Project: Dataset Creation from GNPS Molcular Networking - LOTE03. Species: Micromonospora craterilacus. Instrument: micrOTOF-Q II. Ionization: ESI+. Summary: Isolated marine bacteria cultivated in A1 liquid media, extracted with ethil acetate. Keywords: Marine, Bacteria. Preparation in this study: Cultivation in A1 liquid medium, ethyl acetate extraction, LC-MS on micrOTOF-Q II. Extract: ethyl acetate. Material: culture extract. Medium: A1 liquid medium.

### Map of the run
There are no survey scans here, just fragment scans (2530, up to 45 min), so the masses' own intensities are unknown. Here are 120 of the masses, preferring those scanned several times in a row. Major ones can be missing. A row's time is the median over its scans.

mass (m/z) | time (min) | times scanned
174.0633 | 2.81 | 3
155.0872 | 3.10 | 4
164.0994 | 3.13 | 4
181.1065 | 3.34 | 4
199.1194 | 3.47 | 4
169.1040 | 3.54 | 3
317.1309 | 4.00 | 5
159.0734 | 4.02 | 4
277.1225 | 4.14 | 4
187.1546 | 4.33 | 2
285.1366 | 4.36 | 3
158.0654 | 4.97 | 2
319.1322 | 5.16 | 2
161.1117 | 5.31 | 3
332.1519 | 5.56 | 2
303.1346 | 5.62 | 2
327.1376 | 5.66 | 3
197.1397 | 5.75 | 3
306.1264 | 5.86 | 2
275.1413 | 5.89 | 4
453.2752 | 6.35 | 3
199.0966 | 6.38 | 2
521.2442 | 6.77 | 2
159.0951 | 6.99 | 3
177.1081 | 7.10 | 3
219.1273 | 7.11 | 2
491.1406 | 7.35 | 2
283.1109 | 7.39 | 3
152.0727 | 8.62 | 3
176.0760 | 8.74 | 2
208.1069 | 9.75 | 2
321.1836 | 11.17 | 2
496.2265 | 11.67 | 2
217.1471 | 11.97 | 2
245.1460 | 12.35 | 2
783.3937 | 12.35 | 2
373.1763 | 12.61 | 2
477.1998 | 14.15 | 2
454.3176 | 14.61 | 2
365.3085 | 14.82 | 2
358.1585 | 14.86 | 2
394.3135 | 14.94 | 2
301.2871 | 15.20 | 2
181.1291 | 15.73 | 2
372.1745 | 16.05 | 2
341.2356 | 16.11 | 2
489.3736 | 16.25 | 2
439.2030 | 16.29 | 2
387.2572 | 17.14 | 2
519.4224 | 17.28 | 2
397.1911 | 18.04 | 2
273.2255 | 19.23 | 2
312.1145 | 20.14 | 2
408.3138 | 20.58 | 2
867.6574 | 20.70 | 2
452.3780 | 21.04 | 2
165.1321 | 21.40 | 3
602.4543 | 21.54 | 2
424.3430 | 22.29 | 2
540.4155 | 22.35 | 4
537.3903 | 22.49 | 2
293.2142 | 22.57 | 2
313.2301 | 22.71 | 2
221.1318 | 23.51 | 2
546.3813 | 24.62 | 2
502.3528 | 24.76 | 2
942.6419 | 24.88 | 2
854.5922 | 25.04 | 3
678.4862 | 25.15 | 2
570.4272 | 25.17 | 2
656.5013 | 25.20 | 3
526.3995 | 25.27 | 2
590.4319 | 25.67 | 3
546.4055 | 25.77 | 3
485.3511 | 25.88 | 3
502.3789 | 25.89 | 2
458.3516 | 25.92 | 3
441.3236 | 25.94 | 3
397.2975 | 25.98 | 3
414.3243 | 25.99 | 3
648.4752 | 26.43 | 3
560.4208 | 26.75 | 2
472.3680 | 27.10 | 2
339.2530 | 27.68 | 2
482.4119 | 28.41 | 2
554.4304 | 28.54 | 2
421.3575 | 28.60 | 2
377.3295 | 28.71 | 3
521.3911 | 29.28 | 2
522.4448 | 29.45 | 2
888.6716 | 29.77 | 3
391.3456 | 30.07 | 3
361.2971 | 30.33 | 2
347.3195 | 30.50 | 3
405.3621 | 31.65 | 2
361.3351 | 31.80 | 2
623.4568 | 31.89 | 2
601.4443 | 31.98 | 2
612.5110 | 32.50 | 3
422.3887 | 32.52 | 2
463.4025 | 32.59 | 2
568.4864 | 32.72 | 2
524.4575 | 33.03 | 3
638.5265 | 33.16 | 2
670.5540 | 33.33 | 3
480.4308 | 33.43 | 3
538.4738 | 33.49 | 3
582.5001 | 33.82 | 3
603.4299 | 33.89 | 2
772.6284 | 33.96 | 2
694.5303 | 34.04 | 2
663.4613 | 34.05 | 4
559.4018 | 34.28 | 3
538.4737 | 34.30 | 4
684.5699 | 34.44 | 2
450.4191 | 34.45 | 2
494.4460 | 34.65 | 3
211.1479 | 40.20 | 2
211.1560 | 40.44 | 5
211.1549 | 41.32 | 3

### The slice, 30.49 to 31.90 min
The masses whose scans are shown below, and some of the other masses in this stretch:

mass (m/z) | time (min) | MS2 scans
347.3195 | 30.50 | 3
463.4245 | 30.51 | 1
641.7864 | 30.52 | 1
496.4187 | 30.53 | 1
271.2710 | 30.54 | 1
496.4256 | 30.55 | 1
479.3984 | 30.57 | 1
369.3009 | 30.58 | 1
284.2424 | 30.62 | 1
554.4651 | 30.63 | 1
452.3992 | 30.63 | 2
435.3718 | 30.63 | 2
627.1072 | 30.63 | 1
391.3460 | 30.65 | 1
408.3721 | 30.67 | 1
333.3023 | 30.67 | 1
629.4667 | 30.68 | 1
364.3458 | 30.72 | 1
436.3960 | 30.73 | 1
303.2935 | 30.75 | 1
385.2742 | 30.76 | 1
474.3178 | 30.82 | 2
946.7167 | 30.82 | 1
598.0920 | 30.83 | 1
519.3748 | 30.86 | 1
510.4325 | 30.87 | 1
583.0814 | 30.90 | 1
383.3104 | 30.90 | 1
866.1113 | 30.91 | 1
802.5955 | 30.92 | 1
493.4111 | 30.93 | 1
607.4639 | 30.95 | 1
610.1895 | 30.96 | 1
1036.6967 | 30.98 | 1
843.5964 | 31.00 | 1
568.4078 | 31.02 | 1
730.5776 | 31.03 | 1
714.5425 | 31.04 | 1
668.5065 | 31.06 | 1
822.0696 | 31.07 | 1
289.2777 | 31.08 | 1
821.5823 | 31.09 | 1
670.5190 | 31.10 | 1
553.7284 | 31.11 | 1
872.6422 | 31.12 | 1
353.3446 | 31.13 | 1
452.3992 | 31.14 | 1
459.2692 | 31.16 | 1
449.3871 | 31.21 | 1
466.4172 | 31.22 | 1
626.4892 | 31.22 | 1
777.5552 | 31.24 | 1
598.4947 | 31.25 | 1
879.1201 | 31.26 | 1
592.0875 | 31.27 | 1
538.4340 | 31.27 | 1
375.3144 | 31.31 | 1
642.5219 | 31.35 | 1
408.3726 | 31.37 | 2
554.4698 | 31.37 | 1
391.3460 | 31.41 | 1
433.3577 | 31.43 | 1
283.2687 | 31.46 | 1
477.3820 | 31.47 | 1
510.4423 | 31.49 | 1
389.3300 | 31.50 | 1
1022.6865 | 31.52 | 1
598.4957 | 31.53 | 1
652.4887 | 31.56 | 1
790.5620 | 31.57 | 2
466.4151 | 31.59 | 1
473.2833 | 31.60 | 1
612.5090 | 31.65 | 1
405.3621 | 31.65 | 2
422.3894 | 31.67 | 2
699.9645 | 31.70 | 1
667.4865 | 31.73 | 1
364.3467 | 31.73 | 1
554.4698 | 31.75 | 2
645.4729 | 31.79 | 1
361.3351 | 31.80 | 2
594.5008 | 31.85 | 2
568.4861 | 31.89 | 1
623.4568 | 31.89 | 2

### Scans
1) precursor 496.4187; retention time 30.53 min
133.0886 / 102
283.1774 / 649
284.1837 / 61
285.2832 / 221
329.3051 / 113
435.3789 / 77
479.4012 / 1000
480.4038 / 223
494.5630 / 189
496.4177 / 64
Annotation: Ion C26H58NO7+, likely [M+NH4]+ of C26H54O7; structure open. Some main peaks are unassigned, so the spectrum may be mixed.

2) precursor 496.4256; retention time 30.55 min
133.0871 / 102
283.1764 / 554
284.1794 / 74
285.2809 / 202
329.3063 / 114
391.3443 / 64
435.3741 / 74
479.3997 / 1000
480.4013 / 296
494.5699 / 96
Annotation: Tentative composition C26H58NO7+. (p = 0.73). Likely class: Organooxygen compounds. A better scan would help confirm this.
Annotated peaks: 283.1764: C12H27O7+; 391.3443: C22H47O5+; 479.3997: C26H55O7+ (loss of NH3)
Candidates for C26H54O7 [M+NH4]+, with the chance of each: 3,6,9,12,15,18-Hexaoxadotriacontan-1-ol, CCCCCCCCCCCCCCOCCOCCOCCOCCOCCOCCO 30%; not listed 70%

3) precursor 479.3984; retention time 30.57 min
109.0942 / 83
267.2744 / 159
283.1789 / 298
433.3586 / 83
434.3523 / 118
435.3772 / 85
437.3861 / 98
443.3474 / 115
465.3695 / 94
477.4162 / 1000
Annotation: Tentative composition C26H55O7+. This ion alone may not settle the call. Some main peaks are unassigned, so the spectrum may be mixed.

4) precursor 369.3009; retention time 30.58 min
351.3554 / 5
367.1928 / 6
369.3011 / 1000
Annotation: Tentative composition C20H42NaO4+. This ion alone may not settle the call.

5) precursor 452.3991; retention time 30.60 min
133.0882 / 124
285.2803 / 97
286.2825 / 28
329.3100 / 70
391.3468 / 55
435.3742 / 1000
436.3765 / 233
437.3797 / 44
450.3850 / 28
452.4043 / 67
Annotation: Tentative composition C24H54NO6+. A better scan would help confirm this.

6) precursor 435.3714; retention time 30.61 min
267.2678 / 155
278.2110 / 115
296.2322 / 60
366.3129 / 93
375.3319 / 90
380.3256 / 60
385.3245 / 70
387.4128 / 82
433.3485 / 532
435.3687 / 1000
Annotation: Tentative composition C24H51O6+. This ion alone may not settle the call.

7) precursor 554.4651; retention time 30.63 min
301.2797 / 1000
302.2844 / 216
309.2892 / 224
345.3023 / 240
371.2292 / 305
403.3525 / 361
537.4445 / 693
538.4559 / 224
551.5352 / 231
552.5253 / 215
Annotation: No formula scored well. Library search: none.

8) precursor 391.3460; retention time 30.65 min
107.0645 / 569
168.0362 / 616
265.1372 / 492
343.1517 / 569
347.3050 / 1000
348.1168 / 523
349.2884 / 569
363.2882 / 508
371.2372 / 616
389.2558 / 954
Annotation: Tentative composition C22H47O5+. This ion alone may not settle the call. Some main peaks are unassigned, so the spectrum may be mixed.

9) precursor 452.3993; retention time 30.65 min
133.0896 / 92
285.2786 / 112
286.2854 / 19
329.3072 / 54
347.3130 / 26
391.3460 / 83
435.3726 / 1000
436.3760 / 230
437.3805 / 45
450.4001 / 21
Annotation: [M+NH4]+ of C24H50O6; a weak lead is CCCCCCCCCCCCCCOCCOCCOCCOCCOCCO or something close to it. (p = 0.64). Likely class: Organooxygen compounds.
Annotated peaks: 391.3460: C22H47O5+ (loss of C2H7NO); 435.3726: C24H51O6+ (loss of NH3)

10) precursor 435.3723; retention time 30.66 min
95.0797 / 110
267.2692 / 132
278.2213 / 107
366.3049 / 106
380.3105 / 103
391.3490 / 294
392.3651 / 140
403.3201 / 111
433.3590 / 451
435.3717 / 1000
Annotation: Comes out with scan 9, and the two masses fit one molecule, C24H50O6, as [M+NH4]+ there and [M+H]+ here. So this ion is probably C24H51O6+.

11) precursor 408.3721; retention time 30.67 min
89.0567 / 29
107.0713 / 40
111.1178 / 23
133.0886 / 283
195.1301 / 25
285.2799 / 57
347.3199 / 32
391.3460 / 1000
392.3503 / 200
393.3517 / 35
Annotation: [M+NH4]+ of C22H46O5; a weak lead is 2-[2-[2-(2-tetradecoxyethoxy)ethoxy]ethoxy]ethanol, CCCCCCCCCCCCCCOCCOCCOCCOCCO or something close to it. (p = 0.60). Likely class: Organooxygen compounds.
Annotated peaks: 391.3460: C22H47O5+ (loss of NH3)

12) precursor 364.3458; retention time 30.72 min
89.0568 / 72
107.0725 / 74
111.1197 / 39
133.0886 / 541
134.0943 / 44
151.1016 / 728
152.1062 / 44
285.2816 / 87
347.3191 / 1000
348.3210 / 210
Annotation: Ion C20H46NO4+, likely [M+NH4]+ of C20H42O4; structure open.

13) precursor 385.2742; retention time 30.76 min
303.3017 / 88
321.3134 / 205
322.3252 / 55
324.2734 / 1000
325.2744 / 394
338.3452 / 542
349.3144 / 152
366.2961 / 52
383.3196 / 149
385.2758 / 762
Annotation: Elutes with scan 12, and together they fit one molecule, C20H42O4, as [M+NH4]+ there and [M+K]+ here. So this ion is probably C20H42KO4+.

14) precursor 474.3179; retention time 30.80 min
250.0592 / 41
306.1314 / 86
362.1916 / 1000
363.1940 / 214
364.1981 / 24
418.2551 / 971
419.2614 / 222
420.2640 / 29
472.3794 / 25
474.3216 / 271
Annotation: Tentative composition C28H45NO3P+. (p = 0.53).
Annotated peaks: 362.1916: C20H29NO3P+; 418.2551: C24H37NO3P+ (loss of C4H8)
Candidates for C28H44NO3P [M+H]+, with the chance of each: CC(C)(C)c1ccc(OP(N)(=O)Oc2ccc(C(C)(C)C)cc2C(C)(C)C)c(C(C)(C)C)c1 (in silico) 13%; not listed 87%

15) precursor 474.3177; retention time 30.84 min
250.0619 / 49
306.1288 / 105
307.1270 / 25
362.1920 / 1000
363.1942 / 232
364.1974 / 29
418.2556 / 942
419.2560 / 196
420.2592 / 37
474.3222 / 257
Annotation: Tentative composition C28H45NO3P+. (p = 0.53).
Annotated peaks: 250.0619: C12H13NO3P+; 306.1288: C16H21NO3P+; 362.1920: C20H29NO3P+; 418.2556: C24H37NO3P+ (loss of C4H8)
Candidates for C28H44NO3P [M+H]+, with the chance of each: CC(C)(C)c1ccc(OP(N)(=O)Oc2ccc(C(C)(C)C)cc2C(C)(C)C)c(C(C)(C)C)c1 (in silico) 13%; not listed 87%

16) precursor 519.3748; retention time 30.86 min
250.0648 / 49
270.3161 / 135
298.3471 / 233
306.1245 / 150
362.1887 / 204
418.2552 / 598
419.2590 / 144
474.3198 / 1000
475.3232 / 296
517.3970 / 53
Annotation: Losses from the precursor: C2H7N to 474.3198. Tentative formulas, best first: C37H47N2+, score 0.12. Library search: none.

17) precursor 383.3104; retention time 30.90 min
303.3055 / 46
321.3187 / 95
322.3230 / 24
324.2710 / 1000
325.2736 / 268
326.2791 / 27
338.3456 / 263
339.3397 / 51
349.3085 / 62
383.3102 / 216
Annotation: Tentative formulas, best first: C25H39N2O+, score 0.18; C22H43N2OS+, score 0.16. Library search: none.

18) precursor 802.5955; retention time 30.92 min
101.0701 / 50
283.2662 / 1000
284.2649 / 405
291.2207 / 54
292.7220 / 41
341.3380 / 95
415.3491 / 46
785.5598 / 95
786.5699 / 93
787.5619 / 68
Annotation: Small ions: 101.0701 C4H9N2O+. No formula scored well. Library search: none. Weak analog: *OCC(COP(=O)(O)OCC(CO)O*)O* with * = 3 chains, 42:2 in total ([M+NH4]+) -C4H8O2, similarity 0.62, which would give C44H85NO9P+.

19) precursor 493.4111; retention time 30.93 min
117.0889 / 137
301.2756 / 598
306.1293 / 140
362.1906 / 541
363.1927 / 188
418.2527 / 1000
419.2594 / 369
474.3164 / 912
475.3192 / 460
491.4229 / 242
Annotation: No formula scored well. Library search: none.

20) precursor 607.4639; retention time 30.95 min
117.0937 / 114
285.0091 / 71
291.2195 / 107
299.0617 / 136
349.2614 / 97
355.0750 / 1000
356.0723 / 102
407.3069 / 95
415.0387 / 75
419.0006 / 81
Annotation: Likely siloxane background ion. (p = 0.95)

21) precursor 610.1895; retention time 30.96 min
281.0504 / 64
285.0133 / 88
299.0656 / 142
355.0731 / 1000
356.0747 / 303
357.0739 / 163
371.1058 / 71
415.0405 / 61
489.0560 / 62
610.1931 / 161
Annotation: Likely siloxane background ion. (p = 0.95)

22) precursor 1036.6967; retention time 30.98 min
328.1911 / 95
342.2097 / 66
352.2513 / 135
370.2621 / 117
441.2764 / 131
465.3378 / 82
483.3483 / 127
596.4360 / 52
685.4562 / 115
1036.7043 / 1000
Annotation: [M+H]+ of C53H93N7O13; a weak lead is Pumilacidin B, CC(C)CCCCCCCCCC1CC(=O)NC(CCC(=O)O)C(=O)NC(CC(C)C)C(=O)NC(CC(C)C)C(=O)NC(CC(C)C)C(=O)NC(CC(=O)O)C(=O)NC(CC(C)C)C(=O)NC(C(C)C)C(=O)O1 or something close to it. (p = 0.51)

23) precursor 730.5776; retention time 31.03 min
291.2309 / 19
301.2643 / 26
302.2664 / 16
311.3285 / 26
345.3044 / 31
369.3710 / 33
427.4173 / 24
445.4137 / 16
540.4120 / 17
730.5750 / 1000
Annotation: Tentative formulas, best first: C41H81NO7P+, score 0.29. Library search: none.

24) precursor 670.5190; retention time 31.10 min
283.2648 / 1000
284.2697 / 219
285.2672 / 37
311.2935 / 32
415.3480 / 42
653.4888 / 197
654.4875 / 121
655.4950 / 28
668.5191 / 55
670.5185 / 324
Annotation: [M+NH4]+ of C34H68O11; a weak lead is CCCCCCCCCCCCCCCC(=O)OCCOCCOCCOCCOCCOCCOCCOCCOCCO or something close to it. (p = 0.68). Likely class: Fatty Acyls.
Annotated peaks: 283.2648: C18H35O2+; 653.4888: C34H69O11+ (loss of NH3); 670.5185: C34H72NO11+ precursor

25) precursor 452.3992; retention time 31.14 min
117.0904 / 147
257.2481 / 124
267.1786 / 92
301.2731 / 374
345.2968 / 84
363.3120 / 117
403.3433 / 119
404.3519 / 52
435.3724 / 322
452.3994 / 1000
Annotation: Losses from the precursor: NH3 to 435.3724. No formula scored well. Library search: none.

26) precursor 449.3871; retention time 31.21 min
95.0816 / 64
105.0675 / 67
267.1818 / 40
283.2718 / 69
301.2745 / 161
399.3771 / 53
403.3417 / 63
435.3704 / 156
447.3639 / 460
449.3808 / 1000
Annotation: Losses from the precursor: C2H6O to 403.3417. Tentative formulas, best first: C25H53O6+, score 0.22. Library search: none.

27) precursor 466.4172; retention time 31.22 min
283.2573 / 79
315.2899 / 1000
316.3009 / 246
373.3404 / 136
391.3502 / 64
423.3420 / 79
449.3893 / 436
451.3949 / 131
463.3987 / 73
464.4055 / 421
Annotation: Losses from the precursor: NH3 to 449.3893. Tentative formulas, best first: C31H52N3+, score 0.84. The first would be C31H51N3 as [M+H]+. Assuming C31H52N3+: assigned product ions: 449.3893 C31H49N2+, 316.3009 C22H38N+. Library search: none.

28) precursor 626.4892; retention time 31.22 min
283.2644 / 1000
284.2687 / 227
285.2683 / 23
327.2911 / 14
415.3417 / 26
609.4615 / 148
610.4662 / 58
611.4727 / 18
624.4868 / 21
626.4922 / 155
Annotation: Likely CCCCCCCCCCCCCCCC(=O)OCCOCCOCCOCCOCCOCCOCCOCCO or a close isomer (C32H64O10, [M+NH4]+). (p = 0.73).
Annotated peaks: 283.2644: C18H35O2+; 609.4615: C32H65O10+ (loss of NH3)

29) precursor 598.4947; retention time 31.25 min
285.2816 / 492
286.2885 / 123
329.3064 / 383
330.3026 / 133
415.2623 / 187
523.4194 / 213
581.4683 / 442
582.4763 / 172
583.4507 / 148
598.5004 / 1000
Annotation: Losses from the precursor: NH3 to 581.4683. Tentative formulas, best first: C37H64N3O3+, score 0.26. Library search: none.

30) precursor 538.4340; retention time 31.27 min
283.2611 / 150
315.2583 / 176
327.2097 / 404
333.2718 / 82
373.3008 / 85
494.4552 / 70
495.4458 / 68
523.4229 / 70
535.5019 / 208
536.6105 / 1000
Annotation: Tentative composition C28H60NO8+. A better scan would help confirm this. Some main peaks are unassigned, so the spectrum may be mixed.

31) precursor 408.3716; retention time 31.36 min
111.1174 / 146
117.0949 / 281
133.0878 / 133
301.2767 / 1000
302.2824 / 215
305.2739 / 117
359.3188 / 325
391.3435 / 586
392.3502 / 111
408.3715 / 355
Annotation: Ion C22H50NO5+, likely [M+NH4]+ of C22H46O5; structure open.

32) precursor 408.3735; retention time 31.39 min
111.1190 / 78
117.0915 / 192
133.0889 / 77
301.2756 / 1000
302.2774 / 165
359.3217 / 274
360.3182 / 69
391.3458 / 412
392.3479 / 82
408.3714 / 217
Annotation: Ion C22H50NO5+, likely [M+NH4]+ of C22H46O5; structure open. Some main peaks are unassigned, so the spectrum may be mixed.

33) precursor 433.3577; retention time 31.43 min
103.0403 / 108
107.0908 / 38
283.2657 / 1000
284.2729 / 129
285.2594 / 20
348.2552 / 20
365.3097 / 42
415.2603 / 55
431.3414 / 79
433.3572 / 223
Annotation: Tentative formulas, best first: C24H49O6+, score 0.10. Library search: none.

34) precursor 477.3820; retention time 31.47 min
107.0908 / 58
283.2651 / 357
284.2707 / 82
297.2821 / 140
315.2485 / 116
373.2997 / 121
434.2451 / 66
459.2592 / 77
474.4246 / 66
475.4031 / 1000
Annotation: Tentative composition C26H53O7+. This ion alone may not settle the call.

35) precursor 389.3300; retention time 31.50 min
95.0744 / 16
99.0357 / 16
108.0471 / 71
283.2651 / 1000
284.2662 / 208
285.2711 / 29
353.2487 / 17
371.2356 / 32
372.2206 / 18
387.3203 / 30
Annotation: Tentative formulas, best first: C22H45O5+, score 0.15. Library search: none.

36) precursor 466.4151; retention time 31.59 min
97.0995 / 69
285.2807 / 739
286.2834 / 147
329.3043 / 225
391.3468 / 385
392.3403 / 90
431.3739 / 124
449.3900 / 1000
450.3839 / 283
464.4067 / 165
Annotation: Losses from the precursor: NH3 to 449.3900, H2O + NH3 to 431.3739. Small ions: 97.0995 C7H13+. No formula scored well. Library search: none.

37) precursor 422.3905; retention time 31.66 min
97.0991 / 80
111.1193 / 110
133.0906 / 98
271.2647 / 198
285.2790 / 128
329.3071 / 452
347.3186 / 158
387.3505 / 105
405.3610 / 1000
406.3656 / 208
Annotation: Losses from the precursor: NH3 to 405.3610, H2O + NH3 to 387.3505. No formula scored well. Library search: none.

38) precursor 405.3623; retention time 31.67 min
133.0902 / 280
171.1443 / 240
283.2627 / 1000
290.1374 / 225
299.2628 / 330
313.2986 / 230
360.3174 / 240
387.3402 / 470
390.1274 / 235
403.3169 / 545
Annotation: No formula scored well. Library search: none.

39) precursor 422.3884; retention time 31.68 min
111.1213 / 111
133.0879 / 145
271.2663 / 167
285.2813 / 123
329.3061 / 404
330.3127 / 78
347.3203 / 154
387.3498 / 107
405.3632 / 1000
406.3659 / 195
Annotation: Losses from the precursor: NH3 to 405.3632, H2O + NH3 to 387.3498. No formula scored well. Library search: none.

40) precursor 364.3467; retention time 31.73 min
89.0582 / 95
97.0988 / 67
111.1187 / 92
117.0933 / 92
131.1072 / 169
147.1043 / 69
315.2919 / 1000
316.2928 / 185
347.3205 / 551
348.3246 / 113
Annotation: Ion C20H46NO4+, likely [M+NH4]+ of C20H42O4; structure open. (p = 0.93).
Annotated peaks: 111.1187: C8H15+; 131.1072: C7H15O2+; 315.2919: C19H39O3+

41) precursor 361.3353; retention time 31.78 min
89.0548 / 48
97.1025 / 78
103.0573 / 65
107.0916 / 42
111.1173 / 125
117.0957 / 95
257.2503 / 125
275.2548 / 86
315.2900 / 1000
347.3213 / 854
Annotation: Losses from the precursor: C2H6O to 315.2900. Small ions: 111.1173 C8H15+, 97.1025 C7H13+. No formula scored well. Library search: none.

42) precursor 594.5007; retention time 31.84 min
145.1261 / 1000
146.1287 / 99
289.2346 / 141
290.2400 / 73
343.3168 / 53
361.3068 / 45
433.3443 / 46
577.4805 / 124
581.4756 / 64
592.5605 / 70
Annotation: Tentative composition C32H68NO8+. A better scan would help confirm this. Some main peaks are unassigned, so the spectrum may be mixed.

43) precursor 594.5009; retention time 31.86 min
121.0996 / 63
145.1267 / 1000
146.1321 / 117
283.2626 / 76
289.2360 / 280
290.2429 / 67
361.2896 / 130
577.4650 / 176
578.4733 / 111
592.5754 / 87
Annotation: Tentative composition C32H68NO8+. A better scan would help confirm this. Some main peaks are unassigned, so the spectrum may be mixed.

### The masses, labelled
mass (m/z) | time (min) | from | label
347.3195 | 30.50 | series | probably an ethoxylated polymer, in a series with steps of C2H4O
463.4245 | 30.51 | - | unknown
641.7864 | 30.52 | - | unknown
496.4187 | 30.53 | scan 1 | probably C26H54O7 [M+NH4]+ (the spectrum may be mixed)
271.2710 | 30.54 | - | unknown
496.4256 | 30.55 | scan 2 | tentatively C26H58NO7+
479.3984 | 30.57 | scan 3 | tentatively C26H55O7+ (the spectrum may be mixed), in a PEG-type series, so probably a contaminant
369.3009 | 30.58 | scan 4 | tentatively C20H42NaO4+
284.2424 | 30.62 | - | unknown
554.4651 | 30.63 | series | probably an ethoxylated polymer, in a series with steps of C2H4O
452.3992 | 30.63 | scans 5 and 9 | tentatively CCCCCCCCCCCCCCOCCOCCOCCOCCOCCO or an isomer, C24H50O6 [M+NH4]+, usually a lab contaminant
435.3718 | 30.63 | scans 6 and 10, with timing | probably [M+H]+ of the molecule that gives 452.3992 (tentatively CCCCCCCCCCCCCCOCCOCCOCCOCCOCCO or an isomer), usually a lab contaminant
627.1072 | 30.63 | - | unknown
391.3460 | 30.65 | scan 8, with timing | probably [M+H]+ of the molecule that gives 408.3721 (C22H46O5), usually a lab contaminant
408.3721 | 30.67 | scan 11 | tentatively 2-[2-[2-(2-tetradecoxyethoxy)ethoxy]ethoxy]ethanol or an isomer, C22H46O5 [M+NH4]+, usually a lab contaminant
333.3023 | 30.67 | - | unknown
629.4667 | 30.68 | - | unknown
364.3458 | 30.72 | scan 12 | probably C20H42O4 [M+NH4]+, in a PEG-type series, so probably a contaminant
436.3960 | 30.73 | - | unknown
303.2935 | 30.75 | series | probably an ethoxylated polymer, in a series with steps of C2H4O
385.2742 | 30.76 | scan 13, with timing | probably [M+K]+ of the molecule that gives 364.3458 (C20H42O4), in a PEG-type series, so probably a contaminant
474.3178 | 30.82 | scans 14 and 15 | tentatively C28H45NO3P+
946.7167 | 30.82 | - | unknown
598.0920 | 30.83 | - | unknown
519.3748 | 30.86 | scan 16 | unknown
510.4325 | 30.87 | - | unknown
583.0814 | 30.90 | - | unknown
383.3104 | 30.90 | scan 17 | unknown
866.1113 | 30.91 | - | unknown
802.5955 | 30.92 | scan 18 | unknown
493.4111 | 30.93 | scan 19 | unknown
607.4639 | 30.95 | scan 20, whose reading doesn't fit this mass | unknown
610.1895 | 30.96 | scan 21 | probably a siloxane background ion
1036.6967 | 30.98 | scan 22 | tentatively Pumilacidin B or an isomer, C53H93N7O13 [M+H]+
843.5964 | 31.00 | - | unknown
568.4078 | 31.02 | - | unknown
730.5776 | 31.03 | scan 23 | unknown
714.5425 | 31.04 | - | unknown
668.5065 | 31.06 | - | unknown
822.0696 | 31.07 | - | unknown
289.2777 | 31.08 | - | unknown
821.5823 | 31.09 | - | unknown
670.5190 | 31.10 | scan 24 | tentatively CCCCCCCCCCCCCCCC(=O)OCCOCCOCCOCCOCCOCCOCCOCCOCCO or an isomer, C34H68O11 [M+NH4]+, usually a lab contaminant
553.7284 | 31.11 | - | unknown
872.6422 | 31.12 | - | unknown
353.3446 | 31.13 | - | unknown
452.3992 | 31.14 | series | probably an ethoxylated polymer, in a series with steps of C2H4O
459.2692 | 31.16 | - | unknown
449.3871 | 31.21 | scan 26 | unknown
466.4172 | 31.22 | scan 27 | unknown
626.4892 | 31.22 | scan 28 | likely CCCCCCCCCCCCCCCC(=O)OCCOCCOCCOCCOCCOCCOCCOCCO or an isomer, C32H64O10 [M+NH4]+, usually a lab contaminant
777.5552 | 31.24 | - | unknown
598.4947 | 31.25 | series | probably an ethoxylated polymer, in a series with steps of C2H4O
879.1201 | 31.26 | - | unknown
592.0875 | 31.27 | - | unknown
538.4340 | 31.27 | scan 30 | tentatively C28H60NO8+ (the spectrum may be mixed)
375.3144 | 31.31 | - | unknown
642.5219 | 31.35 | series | probably an ethoxylated polymer, in a series with steps of C2H4O
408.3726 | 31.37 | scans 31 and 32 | probably C22H46O5 [M+NH4]+, in a PEG-type series, so probably a contaminant
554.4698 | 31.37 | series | probably an ethoxylated polymer, in a series with steps of C2H4O
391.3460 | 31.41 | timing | probably [M+H]+ of the molecule that gives 408.3726 (C22H46O5), in a PEG-type series, so probably a contaminant
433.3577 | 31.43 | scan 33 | unknown
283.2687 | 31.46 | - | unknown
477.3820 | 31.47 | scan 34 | tentatively C26H53O7+
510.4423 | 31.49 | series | probably an ethoxylated polymer, in a series with steps of C2H4O
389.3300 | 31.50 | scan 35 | unknown
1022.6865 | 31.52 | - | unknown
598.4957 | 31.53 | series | probably an ethoxylated polymer, in a series with steps of C2H4O
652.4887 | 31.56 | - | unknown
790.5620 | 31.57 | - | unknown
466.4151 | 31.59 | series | probably an ethoxylated polymer, in a series with steps of C2H4O
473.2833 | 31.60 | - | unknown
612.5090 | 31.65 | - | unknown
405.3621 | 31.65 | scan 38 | unknown
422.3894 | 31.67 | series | probably an ethoxylated polymer, in a series with steps of C2H4O
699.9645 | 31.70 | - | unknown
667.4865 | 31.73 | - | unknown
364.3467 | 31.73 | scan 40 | probably C20H42O4 [M+NH4]+
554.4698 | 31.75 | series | probably an ethoxylated polymer, in a series with steps of C2H4O
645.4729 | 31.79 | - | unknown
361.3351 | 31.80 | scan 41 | unknown
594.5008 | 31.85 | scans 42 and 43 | tentatively C32H68NO8+ (the spectrum may be mixed)
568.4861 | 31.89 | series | probably an ethoxylated polymer, in a series with steps of C2H4O
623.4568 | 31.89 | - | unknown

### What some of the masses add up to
- At 30.63 min, 2 masses probably come from one molecule, tentatively CCCCCCCCCCCCCCOCCOCCOCCOCCOCCO or an isomer (C24H50O6), usually a lab contaminant: 452.3992 [M+NH4]+ and 435.3718 [M+H]+.
- At 30.67 min, 2 masses probably come from one molecule, tentatively 2-[2-[2-(2-tetradecoxyethoxy)ethoxy]ethoxy]ethanol or an isomer (C22H46O5), usually a lab contaminant: 408.3721 [M+NH4]+ and 391.3460 [M+H]+.
- At 30.72 min, 2 masses probably come from one molecule, C20H42O4, in a PEG-type series, so probably a contaminant: 364.3458 [M+NH4]+ and 385.2742 [M+K]+.
- At 31.37 min, 2 masses probably come from one molecule, C22H46O5, in a PEG-type series, so probably a contaminant: 408.3726 [M+NH4]+ and 391.3460 [M+H]+.